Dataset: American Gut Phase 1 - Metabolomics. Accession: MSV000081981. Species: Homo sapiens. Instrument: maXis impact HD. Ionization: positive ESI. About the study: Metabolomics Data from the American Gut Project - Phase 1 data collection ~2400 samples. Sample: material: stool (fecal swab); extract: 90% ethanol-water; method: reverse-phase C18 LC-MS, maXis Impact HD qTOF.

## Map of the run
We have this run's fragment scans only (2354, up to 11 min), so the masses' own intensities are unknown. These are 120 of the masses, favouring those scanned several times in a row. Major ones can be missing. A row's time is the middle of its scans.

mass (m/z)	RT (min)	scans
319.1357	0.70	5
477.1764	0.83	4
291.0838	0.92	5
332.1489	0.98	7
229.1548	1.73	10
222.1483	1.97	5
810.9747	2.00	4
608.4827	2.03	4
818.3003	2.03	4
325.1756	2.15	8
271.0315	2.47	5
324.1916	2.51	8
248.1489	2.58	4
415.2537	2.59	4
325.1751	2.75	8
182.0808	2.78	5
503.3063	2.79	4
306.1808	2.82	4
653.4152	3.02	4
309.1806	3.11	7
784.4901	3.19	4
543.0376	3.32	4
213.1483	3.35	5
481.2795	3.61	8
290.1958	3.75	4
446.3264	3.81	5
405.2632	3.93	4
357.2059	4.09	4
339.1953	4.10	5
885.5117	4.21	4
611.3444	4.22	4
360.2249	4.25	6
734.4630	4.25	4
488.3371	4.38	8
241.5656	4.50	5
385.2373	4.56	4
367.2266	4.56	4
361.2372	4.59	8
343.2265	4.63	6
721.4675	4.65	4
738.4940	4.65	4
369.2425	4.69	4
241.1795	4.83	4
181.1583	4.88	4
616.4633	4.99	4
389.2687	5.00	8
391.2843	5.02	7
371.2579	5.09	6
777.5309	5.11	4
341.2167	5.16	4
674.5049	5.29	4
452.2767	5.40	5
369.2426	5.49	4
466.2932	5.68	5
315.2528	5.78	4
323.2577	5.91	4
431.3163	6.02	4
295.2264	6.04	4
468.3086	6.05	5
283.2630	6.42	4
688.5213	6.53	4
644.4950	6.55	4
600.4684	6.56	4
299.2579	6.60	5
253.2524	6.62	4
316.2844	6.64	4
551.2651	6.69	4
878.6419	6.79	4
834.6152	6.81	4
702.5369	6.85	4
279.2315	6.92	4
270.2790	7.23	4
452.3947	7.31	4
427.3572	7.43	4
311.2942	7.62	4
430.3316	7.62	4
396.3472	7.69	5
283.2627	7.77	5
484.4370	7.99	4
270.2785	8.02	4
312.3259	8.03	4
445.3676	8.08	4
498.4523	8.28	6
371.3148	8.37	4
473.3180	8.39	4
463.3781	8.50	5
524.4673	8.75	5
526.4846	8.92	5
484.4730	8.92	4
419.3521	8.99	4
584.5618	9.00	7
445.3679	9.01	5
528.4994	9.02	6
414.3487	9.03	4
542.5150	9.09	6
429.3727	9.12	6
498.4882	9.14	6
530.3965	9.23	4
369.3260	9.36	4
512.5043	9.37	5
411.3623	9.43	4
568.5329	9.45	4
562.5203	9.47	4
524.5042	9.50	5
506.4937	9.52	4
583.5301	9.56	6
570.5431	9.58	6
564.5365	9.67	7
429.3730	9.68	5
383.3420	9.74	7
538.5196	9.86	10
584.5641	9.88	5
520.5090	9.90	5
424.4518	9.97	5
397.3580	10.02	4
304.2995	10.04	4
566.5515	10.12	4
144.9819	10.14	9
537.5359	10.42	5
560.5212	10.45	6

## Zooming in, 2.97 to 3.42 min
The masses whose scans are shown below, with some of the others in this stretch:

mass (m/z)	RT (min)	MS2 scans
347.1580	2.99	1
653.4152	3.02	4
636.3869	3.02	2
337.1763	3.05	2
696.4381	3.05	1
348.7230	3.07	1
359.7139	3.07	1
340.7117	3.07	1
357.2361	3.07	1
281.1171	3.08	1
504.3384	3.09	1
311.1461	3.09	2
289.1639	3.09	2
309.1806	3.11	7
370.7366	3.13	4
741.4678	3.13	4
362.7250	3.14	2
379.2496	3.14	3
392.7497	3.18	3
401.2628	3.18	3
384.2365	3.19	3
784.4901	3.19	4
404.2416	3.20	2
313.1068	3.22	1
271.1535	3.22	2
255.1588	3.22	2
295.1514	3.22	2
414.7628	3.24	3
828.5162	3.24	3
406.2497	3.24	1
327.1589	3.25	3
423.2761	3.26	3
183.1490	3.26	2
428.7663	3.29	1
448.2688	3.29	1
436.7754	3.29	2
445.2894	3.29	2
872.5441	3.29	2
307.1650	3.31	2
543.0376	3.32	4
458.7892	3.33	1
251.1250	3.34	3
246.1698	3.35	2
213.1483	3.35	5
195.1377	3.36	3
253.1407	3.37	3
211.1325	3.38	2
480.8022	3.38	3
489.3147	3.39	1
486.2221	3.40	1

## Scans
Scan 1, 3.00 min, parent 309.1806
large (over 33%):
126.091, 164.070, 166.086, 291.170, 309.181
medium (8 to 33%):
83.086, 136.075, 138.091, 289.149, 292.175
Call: The ion is C16H25N2O4+.
Peaks:
- 83.086 C6H11+
- 126.091 C7H12NO+
- 136.075 C8H10NO+
- 138.091 C8H12NO+
- 164.070 C9H10NO2+
- 166.086 C9H12NO2+
- 291.170 C16H23N2O3+ loss of H2O
- 309.181 C16H25N2O4+ (precursor)

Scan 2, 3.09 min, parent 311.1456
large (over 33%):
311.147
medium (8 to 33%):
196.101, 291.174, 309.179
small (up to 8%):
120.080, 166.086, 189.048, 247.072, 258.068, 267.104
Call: Fragments with one fitting formula: 120.080 C8H10N+. No confident formula. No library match.

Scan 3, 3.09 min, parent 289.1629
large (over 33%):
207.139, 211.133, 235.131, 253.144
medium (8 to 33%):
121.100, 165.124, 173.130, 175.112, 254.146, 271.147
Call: Precursor loses 3 H2O to 235.131. Fragments with one fitting formula: 121.100 C9H13+. No confident formula. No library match.

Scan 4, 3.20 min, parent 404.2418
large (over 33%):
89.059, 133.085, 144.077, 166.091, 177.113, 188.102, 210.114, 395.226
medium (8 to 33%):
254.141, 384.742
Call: Fragments with one fitting formula: 89.059 C4H9O2+. No confident formula. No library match.

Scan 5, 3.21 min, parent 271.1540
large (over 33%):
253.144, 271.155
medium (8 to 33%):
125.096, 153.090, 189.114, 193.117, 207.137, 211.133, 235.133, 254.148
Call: Precursor loses H2O to 253.144, 2 H2O to 235.133, C2H4O2 to 211.133, C6H10O4 to 125.096. Tentative formulas, best first: C14H23O5+, score 0.88. Top candidate: [M+H]+ of C14H22O5. If C14H23O5+: assigned product ions: 253.144 C14H21O4+, 235.133 C14H19O3+, 211.133 C12H19O3+, 207.137 C13H19O2+, 153.090 C9H13O2+, 125.096 C8H13O+. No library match.

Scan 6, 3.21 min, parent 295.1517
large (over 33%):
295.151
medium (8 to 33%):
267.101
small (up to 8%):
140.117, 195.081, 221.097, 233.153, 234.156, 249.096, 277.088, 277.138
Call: No confident formula. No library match.

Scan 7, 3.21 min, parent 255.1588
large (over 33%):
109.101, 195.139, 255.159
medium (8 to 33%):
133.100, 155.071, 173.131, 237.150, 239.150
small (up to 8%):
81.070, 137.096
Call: Tentative composition C14H23O4+.

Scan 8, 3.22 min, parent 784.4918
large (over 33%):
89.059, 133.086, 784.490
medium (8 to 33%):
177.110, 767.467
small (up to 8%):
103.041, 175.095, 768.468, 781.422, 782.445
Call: [M+NH4]+ of C34H70O18, probably HO-PEG17-OH, OCCOCCOCCOCCOCCOCCOCCOCCOCCOCCOCCOCCOCCOCCOCCOCCOCCO. A better scan would help confirm this.
Candidates for C34H70O18 [M+NH4]+, with the chance of each:
- 0.80 HO-PEG17-OH, OCCOCCOCCOCCOCCOCCOCCOCCOCCOCCOCCOCCOCCOCCOCCOCCOCCO
- 0.20 other
Peaks:
- 89.059 C4H9O2+ from *CCOCCO
- 133.086 C6H13O3+ from *CCOCCOCCO
- 784.490 C34H74NO18+ (precursor)

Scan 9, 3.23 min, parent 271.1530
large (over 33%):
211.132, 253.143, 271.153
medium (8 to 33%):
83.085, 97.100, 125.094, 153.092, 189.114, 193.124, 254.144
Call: Tentative composition C14H23O5+.
Candidates for C14H22O5 [M+H]+, with the chance of each:
- 0.07 CC(=O)OC1OC2(C)CCC3C(C)CCCC13OO2
- 0.05 CC1CCC2C(C)OOC3OC4(C)CCC1C32OO4
- 0.03 CC1CCC2CC(O)OC3OC4(C)CCC1C23OO4
- 0.85 other
Peaks:
- 83.085 C6H11+
- 153.092 C9H13O2+
- 211.132 C12H19O3+ loss of C2H4O2
- 253.143 C14H21O4+ loss of H2O
- 271.153 C14H23O5+ (precursor)

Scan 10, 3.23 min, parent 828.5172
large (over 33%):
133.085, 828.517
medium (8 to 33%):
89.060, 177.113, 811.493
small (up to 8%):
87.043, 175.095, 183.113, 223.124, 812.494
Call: Tentatively OCCOCCOCCOCCOCCOCCOCCOCCOCCOCCOCCOCCOCCOCCOCCOCCOCCOCCO (C36H74O19, [M+NH4]+). A better scan would help confirm this.
Candidates for C36H74O19 [M+NH4]+, with the chance of each:
- 0.65 OCCOCCOCCOCCOCCOCCOCCOCCOCCOCCOCCOCCOCCOCCOCCOCCOCCOCCO
- 0.35 other
Peaks:
- 87.043 C4H7O2+
- 89.060 C4H9O2+
- 133.085 C6H13O3+
- 175.095 C8H15O4+
- 177.113 C8H17O4+
- 828.517 C36H78NO19+ (precursor)

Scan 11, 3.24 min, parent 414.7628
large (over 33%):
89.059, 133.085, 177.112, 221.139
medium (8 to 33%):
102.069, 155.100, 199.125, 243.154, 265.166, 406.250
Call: Fragments with one fitting formula: 89.059 C4H9O2+. No confident formula. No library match.

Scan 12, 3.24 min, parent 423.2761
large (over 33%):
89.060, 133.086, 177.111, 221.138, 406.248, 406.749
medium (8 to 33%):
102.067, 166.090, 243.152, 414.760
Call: Fragments with one fitting formula: 133.086 C6H13O3+, 89.060 C4H9O2+. No confident formula. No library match.

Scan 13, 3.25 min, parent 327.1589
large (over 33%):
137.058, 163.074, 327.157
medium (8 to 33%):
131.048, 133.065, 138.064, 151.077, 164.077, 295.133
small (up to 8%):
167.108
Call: The ion is C20H23O4+. A better scan would help confirm this.

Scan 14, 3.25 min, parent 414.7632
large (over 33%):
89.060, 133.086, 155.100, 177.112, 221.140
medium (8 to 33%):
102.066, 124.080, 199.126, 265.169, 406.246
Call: Fragments with one fitting formula: 133.086 C6H13O3+, 89.060 C4H9O2+. No confident formula. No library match.

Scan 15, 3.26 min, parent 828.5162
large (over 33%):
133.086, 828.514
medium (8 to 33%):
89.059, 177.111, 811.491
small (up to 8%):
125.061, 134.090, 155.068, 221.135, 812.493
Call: Tentatively OCCOCCOCCOCCOCCOCCOCCOCCOCCOCCOCCOCCOCCOCCOCCOCCOCCOCCO (C36H74O19, [M+NH4]+). A better scan would help confirm this.
Candidates for C36H74O19 [M+NH4]+, with the chance of each:
- 0.65 OCCOCCOCCOCCOCCOCCOCCOCCOCCOCCOCCOCCOCCOCCOCCOCCOCCOCCO
- 0.35 other
Peaks:
- 89.059 C4H9O2+
- 133.086 C6H13O3+
- 177.111 C8H17O4+
- 811.491 C36H75O19+ loss of NH3
- 828.514 C36H78NO19+ (precursor)

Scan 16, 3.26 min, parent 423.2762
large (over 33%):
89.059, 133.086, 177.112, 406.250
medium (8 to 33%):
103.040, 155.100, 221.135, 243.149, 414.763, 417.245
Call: Precursor loses NH3 to 406.250. Fragments with one fitting formula: 133.086 C6H13O3+, 103.040 C4H7O3+, 89.059 C4H9O2+. No confident formula. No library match.

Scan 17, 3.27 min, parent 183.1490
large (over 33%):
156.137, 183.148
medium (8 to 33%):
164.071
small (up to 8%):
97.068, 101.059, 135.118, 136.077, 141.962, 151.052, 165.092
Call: Ion C10H19N2O+, likely [M+H]+ of C10H18N2O; structure open. A better scan would help confirm this.
Peaks:
- 156.137 C9H18NO+ loss of HCN
- 183.148 C10H19N2O+ (precursor)

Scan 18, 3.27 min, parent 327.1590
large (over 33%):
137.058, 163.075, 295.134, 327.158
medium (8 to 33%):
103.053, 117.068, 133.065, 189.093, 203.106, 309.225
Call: The ion is C20H23O4+.

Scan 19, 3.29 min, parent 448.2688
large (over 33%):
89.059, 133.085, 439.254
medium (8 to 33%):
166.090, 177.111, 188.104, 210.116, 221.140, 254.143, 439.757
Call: Fragments with one fitting formula: 89.059 C4H9O2+. No confident formula. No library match.

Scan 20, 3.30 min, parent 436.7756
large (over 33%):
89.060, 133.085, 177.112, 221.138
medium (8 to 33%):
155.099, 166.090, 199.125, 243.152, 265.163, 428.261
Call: Fragments with one fitting formula: 89.060 C4H9O2+. No confident formula. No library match.

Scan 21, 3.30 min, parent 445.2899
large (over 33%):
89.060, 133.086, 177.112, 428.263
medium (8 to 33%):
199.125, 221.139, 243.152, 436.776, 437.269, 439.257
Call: Precursor loses NH3 to 428.263. Fragments with one fitting formula: 133.086 C6H13O3+, 89.060 C4H9O2+. No confident formula. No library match.

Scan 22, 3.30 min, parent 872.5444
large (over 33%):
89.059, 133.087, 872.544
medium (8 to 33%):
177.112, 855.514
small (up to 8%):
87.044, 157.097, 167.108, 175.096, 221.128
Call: Tentatively OCCOCCOCCOCCOCCOCCOCCOCCOCCOCCOCCOCCOCCOCCOCCOCCOCCOCCOCCO (C38H78O20, [M+NH4]+). Class: Organooxygen compounds. A better scan would help confirm this.
Candidates for C38H78O20 [M+NH4]+, with the chance of each:
- 0.67 OCCOCCOCCOCCOCCOCCOCCOCCOCCOCCOCCOCCOCCOCCOCCOCCOCCOCCOCCO
- 0.33 other
Peaks:
- 87.044 C4H7O2+
- 89.059 C4H9O2+
- 133.087 C6H13O3+
- 175.096 C8H15O4+
- 177.112 C8H17O4+
- 855.514 C38H79O20+ loss of NH3
- 872.544 C38H82NO20+ (precursor)

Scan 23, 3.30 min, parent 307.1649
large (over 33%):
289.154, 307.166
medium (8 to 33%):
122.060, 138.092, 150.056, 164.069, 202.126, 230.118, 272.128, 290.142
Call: Ion C16H23N2O4+, likely [M+H]+ of C16H22N2O4; structure open.
Peaks:
- 122.060 C7H8NO+
- 138.092 C8H12NO+
- 230.118 C14H16NO2+ loss of C2H7NO2
- 272.128 C16H18NO3+ loss of H2O + NH3
- 289.154 C16H21N2O3+ loss of H2O
- 307.166 C16H23N2O4+ (precursor)

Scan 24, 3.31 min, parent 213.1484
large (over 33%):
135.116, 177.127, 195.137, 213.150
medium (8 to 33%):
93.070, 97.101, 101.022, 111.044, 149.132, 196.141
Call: The ion is C12H21O3+.
Peaks:
- 93.070 C7H9+
- 97.101 C7H13+
- 111.044 C6H7O2+
- 135.116 C10H15+ loss of C2H6O3
- 149.132 C11H17+ loss of CH2O2 + H2O
- 177.127 C12H17O+ loss of 2 H2O
- 195.137 C12H19O2+ loss of H2O
- 213.150 C12H21O3+ (precursor)

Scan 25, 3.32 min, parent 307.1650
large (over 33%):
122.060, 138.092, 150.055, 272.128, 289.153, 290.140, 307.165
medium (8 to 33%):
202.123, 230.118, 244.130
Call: Ion C16H23N2O4+, likely [M+H]+ of C16H22N2O4; structure open.
Peaks:
- 122.060 C7H8NO+
- 138.092 C8H12NO+
- 150.055 C8H8NO2+
- 202.123 C13H16NO+
- 230.118 C14H16NO2+ loss of C2H7NO2
- 272.128 C16H18NO3+ loss of H2O + NH3
- 307.165 C16H23N2O4+ (precursor)

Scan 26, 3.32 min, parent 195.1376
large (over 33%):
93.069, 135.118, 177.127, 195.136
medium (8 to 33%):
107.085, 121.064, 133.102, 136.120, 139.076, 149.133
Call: The ion is C12H19O2+. Another ion of the same compound would help confirm this.

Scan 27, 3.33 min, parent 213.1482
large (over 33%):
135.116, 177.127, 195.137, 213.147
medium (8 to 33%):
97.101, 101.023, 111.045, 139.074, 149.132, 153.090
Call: The ion is C12H21O3+.
Peaks:
- 97.101 C7H13+
- 101.023 C4H5O3+
- 111.045 C6H7O2+
- 135.116 C10H15+ loss of C2H6O3
- 149.132 C11H17+ loss of CH2O2 + H2O
- 153.090 C9H13O2+ loss of C3H8O
- 177.127 C12H17O+ loss of 2 H2O
- 195.137 C12H19O2+ loss of H2O
- 213.147 C12H21O3+ (precursor)

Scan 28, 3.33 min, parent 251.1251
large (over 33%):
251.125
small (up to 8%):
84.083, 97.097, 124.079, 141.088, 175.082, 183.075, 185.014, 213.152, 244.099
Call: The ion is C12H20NaO4+. Another ion of the same compound would help confirm this.

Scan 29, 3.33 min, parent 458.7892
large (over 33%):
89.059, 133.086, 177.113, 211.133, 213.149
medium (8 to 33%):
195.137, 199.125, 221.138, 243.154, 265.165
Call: Fragments with one fitting formula: 133.086 C6H13O3+, 89.059 C4H9O2+. No confident formula. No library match.

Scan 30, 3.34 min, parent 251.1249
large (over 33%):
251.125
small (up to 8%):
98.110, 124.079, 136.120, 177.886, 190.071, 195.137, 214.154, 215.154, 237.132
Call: The ion is C12H20NaO4+. Another ion of the same compound would help confirm this.

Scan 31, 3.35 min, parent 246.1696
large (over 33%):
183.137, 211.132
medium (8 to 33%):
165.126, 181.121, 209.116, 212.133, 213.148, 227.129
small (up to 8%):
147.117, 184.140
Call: Ion C12H24NO4+, likely [M+NH4]+ of C12H20O4; structure open.
Peaks:
- 147.117 C11H15+
- 183.137 C11H19O2+ loss of CH5NO2
- 211.132 C12H19O3+ loss of H2O + NH3

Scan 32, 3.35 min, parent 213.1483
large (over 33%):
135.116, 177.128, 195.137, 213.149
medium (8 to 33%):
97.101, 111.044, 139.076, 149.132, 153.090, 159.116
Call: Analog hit: 3-hydroxylauric acid | CCCCCCCCCC(O)CC(=O)O | [M+H-H2O]+ | delta +13.9793 | +O -H2. Ion formula C12H21O3+. The link is tentative.
Peaks:
- 97.101 C7H13+
- 111.044 C6H7O2+
- 135.116 C10H15+ loss of C2H6O3
- 139.076 C8H11O2+ loss of C4H10O
- 153.090 C9H13O2+ loss of C3H8O
- 177.128 C12H17O+ loss of 2 H2O
- 195.137 C12H19O2+ loss of H2O
- 213.149 C12H21O3+ (precursor)

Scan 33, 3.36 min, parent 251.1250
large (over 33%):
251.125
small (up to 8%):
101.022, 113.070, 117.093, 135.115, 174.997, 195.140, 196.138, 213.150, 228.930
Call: Comes out with scan 31, and together they fit one molecule, C12H20O4, as [M+NH4]+ there and [M+Na]+ here. That would make the ion C12H20NaO4+.

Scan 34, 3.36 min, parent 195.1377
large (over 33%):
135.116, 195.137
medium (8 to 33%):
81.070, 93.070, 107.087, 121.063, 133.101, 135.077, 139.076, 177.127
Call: The ion is C12H19O2+. Another ion of the same compound would help confirm this.
Peaks:
- 81.070 C6H9+
- 93.070 C7H9+
- 133.101 C10H13+ loss of C2H6O2
- 135.116 C10H15+ loss of C2H4O2
- 177.127 C12H17O+ loss of H2O
- 195.137 C12H19O2+ (precursor)

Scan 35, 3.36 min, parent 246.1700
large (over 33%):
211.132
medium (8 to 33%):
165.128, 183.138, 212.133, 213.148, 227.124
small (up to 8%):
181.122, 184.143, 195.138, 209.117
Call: The ion is C12H24NO4+.
Peaks:
- 165.128 C11H17O+
- 181.122 C11H17O2+
- 183.138 C11H19O2+ loss of CH5NO2
- 211.132 C12H19O3+ loss of H2O + NH3

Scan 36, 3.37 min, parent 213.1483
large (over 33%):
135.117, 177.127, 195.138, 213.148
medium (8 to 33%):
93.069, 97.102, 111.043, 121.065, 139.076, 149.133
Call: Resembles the [M+H-H2O]+ spectrum of 3-hydroxylauric acid (CCCCCCCCCC(O)CC(=O)O, m/z 199.1693); the precursor differs by +O -H2. Ion formula C12H21O3+. Treat the relationship as a lead only.
Peaks:
- 93.069 C7H9+
- 97.102 C7H13+
- 111.043 C6H7O2+
- 135.117 C10H15+ loss of C2H6O3
- 139.076 C8H11O2+ loss of C4H10O
- 177.127 C12H17O+ loss of 2 H2O
- 195.138 C12H19O2+ loss of H2O
- 213.148 C12H21O3+ (precursor)

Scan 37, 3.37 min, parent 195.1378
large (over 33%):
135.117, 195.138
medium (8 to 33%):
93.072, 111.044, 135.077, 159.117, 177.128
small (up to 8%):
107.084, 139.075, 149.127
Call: The ion is C12H19O2+. Another ion of the same compound would help confirm this.
Peaks:
- 111.044 C6H7O2+ loss of C6H12
- 135.117 C10H15+ loss of C2H4O2
- 139.075 C8H11O2+ loss of C4H8
- 159.117 C12H15+ loss of 2 H2O
- 177.128 C12H17O+ loss of H2O
- 195.138 C12H19O2+ (precursor)

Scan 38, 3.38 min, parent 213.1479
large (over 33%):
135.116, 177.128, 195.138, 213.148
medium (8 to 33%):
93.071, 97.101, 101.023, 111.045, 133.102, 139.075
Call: The ion is C12H21O3+.
Candidates for C12H20O3 [M+H]+, with the chance of each:
- 0.10 Dihydrojasmonic Acid, CCCCCC1C(=O)CCC1CC(=O)O
- 0.90 other
Peaks:
- 97.101 C7H13+
- 101.023 C4H5O3+
- 133.102 C10H13+
- 135.116 C10H15+ loss of C2H6O3
- 139.075 C8H11O2+ loss of C4H10O
- 177.128 C12H17O+ loss of 2 H2O
- 195.138 C12H19O2+ loss of H2O
- 213.148 C12H21O3+ (precursor)

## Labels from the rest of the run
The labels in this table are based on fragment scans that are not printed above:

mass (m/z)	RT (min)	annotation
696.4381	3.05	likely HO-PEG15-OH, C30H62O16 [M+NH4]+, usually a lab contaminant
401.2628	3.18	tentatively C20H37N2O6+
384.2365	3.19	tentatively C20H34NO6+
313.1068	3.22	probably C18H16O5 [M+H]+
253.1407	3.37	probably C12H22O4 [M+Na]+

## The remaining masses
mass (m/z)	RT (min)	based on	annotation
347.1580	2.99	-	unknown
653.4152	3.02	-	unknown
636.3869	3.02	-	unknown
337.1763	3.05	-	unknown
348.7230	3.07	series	likely a PEG-type polymer or detergent, in a series with steps of C2H4O
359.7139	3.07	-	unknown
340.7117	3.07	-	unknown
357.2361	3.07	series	likely a PEG-type polymer or detergent, in a series with steps of C2H4O
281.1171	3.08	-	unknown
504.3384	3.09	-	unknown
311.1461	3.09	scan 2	unknown
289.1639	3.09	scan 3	unknown
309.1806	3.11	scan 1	C16H25N2O4+
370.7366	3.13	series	likely a PEG-type polymer or detergent, in a series with steps of C2H4O
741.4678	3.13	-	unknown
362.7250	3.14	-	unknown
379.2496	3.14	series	likely a PEG-type polymer or detergent, in a series with steps of C2H4O
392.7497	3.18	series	likely a PEG-type polymer or detergent, in a series with steps of C2H4O
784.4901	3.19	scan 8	likely HO-PEG17-OH, C34H70O18 [M+NH4]+, usually a lab contaminant
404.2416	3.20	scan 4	unknown
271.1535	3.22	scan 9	tentatively C14H23O5+
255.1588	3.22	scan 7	tentatively C14H23O4+
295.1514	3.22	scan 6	unknown
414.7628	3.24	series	likely a PEG-type polymer or detergent, in a series with steps of C2H4O
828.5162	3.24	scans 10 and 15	tentatively OCCOCCOCCOCCOCCOCCOCCOCCOCCOCCOCCOCCOCCOCCOCCOCCOCCOCCO, C36H74O19 [M+NH4]+, usually a lab contaminant
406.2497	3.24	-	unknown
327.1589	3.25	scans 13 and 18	probably C20H23O4+
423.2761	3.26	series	likely a PEG-type polymer or detergent, in a series with steps of C2H4O
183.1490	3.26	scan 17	probably C10H18N2O [M+H]+
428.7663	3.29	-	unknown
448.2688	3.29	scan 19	unknown
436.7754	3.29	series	likely a PEG-type polymer or detergent, in a series with steps of C2H4O
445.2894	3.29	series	likely a PEG-type polymer or detergent, in a series with steps of C2H4O
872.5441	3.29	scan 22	tentatively OCCOCCOCCOCCOCCOCCOCCOCCOCCOCCOCCOCCOCCOCCOCCOCCOCCOCCOCCO, C38H78O20 [M+NH4]+, usually a lab contaminant
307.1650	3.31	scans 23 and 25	probably C16H22N2O4 [M+H]+
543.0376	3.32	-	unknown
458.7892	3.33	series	likely a PEG-type polymer or detergent, in a series with steps of C2H4O
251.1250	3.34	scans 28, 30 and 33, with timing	probably [M+Na]+ of the molecule that gives 246.1698 (C12H20O4)
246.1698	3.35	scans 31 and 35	probably C12H20O4 [M+NH4]+
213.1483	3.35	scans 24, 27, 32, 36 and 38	C12H21O3+
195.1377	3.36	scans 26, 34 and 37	probably C12H19O2+
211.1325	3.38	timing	probably [M+H-H2O]+ of the molecule that gives 246.1698 (C12H20O4)
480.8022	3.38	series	likely a PEG-type polymer or detergent, in a series with steps of C2H4O
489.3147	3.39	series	likely a PEG-type polymer or detergent, in a series with steps of C2H4O
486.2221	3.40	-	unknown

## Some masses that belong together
- At 3.35 min, 3 masses probably come from one molecule, C12H20O4: 246.1698 [M+NH4]+, 251.1250 [M+Na]+ and 211.1325 [M+H-H2O]+.